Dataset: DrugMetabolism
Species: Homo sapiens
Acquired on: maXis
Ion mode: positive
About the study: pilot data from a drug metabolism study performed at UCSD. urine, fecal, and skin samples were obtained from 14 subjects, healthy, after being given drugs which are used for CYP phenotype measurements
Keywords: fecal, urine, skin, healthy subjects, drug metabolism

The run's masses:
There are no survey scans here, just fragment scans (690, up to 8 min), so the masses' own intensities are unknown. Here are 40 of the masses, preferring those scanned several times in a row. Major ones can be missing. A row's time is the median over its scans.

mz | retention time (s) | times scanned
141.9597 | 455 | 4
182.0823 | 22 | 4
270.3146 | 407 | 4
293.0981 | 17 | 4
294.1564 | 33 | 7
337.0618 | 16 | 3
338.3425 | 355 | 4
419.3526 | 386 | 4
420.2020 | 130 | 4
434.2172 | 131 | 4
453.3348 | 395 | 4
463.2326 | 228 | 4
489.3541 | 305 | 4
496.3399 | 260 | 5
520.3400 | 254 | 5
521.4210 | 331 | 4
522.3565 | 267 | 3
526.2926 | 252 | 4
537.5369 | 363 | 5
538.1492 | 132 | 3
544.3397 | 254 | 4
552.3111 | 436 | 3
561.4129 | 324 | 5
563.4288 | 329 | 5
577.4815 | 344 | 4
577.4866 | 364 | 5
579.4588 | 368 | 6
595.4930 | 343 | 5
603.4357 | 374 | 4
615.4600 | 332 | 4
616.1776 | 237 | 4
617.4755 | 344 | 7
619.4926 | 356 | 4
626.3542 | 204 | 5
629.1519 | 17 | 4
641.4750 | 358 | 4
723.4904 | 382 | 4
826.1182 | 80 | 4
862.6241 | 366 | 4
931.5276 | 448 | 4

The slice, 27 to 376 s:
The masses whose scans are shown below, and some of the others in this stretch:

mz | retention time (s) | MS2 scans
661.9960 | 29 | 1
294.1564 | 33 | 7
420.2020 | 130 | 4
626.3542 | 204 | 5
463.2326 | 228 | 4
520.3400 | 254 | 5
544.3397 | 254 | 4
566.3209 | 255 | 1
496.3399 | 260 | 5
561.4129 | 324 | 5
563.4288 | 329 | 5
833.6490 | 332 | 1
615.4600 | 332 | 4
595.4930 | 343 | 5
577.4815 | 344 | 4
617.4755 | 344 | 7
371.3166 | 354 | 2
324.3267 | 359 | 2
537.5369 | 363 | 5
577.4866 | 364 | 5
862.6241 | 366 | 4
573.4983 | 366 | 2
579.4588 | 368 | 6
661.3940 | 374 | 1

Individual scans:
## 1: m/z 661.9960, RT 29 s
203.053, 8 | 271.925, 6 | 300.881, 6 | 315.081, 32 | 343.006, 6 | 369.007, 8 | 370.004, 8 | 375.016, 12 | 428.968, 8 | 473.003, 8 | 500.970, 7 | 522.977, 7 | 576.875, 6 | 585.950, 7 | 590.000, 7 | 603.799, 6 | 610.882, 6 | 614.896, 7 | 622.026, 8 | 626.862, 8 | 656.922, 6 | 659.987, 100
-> Reads as inorganic or metal-containing ion.

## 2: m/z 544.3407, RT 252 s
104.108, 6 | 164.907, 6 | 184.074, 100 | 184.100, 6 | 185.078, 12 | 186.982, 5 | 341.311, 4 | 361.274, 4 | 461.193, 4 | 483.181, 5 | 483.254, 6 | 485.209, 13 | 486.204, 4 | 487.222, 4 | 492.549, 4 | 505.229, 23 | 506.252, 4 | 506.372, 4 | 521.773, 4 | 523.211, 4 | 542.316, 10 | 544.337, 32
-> Lipid: LPC 20:4 (C28H50NO7P, [M+H]+).
Assigned peaks: 544.337 = C28H51NO7P+ (precursor) | 184.074 = C5H15NO4P+

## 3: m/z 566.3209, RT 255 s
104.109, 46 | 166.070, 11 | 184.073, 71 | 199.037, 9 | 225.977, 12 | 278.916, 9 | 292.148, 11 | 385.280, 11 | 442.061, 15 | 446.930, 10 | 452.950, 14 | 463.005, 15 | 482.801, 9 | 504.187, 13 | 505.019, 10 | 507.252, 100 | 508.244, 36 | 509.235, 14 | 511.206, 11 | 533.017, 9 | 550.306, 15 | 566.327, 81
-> Appears at about the same time as scan 2, and the two masses fit one molecule, C28H50NO7P, as [M+H]+ there and [M+Na]+ here. A weak lead: LPC 20:4, C28H50NO7P, [M+Na]+.
Assigned peaks: 566.327 = C28H50NNaO7P+ (precursor) | 550.306 = C28H48NaO7P+• | 508.244 = C24H40NNaO7P+ (loss of C4H10) | 507.252 = C25H41NaO7P+ (loss of C3H9N)

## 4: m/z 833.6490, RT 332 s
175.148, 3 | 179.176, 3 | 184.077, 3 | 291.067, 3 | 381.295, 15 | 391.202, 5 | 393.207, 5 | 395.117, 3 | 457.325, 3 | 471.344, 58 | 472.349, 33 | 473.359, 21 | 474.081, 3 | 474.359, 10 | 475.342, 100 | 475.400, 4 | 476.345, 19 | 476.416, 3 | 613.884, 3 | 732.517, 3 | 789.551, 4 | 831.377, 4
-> Ion formula probably C47H91N2NaO6P+. This ion alone may not settle the call.

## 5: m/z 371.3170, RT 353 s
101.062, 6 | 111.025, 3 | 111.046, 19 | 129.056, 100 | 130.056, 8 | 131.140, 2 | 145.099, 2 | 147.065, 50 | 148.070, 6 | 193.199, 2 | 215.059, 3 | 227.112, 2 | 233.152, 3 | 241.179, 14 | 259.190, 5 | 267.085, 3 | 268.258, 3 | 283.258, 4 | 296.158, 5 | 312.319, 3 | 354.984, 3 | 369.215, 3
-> C22H43O4+; most likely C22H42O4 as [M+H]+. No structure assigned. This ion alone may not settle the call.
Assigned peaks: 259.190 = C14H27O4+ | 147.065 = C6H11O4+ | 129.056 = C6H9O3+

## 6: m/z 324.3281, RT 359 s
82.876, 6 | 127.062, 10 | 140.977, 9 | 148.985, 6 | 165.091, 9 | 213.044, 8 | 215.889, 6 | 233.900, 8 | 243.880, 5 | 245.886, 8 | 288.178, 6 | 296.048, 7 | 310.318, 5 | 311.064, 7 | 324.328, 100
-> Ion formula probably C21H42NO+. May be an in-source fragment.

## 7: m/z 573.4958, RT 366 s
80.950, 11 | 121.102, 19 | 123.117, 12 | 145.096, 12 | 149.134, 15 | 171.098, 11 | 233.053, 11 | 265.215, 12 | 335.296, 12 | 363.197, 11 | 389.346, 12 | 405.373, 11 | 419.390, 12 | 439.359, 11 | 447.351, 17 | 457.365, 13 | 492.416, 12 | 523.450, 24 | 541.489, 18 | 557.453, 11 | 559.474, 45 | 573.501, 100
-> Fragments with one fitting formula: 123.117 C9H15+, 121.102 C9H13+.

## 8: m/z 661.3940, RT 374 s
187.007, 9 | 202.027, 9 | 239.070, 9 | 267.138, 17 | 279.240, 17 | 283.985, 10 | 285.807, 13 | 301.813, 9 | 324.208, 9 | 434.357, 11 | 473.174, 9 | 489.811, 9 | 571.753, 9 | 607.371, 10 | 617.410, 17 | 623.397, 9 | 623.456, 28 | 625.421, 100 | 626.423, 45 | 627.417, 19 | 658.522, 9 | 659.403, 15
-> Losses from the precursor: HCl to 625.421.

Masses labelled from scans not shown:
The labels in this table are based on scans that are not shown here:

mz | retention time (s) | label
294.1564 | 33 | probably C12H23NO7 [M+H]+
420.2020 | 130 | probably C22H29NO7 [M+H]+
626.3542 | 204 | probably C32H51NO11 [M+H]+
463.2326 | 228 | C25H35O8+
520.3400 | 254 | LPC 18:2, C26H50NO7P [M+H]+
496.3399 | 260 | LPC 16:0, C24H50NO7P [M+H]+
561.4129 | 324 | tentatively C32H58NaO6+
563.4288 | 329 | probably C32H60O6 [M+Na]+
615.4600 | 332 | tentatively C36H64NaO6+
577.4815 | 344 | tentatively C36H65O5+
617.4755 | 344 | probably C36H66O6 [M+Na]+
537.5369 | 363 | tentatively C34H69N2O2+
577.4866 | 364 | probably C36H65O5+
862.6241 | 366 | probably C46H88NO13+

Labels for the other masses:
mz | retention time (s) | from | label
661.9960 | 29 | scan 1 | probably an inorganic or metal-containing ion
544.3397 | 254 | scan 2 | LPC 20:4, C28H50NO7P [M+H]+
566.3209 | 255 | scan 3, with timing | probably [M+Na]+ of the molecule that gives 544.3397 (LPC 20:4)
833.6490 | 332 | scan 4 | tentatively C47H91N2NaO6P+
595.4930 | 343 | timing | probably [M+H]+ of the molecule that gives 617.4755 (C36H66O6)
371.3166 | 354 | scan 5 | probably C22H42O4 [M+H]+
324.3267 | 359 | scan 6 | tentatively C21H42NO+
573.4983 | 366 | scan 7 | not assigned
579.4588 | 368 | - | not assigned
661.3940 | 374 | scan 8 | not assigned

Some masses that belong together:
- At 254 s, 2 masses probably come from one molecule, LPC 20:4 (C28H50NO7P): 544.3397 [M+H]+ and 566.3209 [M+Na]+.
- At 344 s, 2 masses probably come from one molecule, C36H66O6: 617.4755 [M+Na]+ and 595.4930 [M+H]+.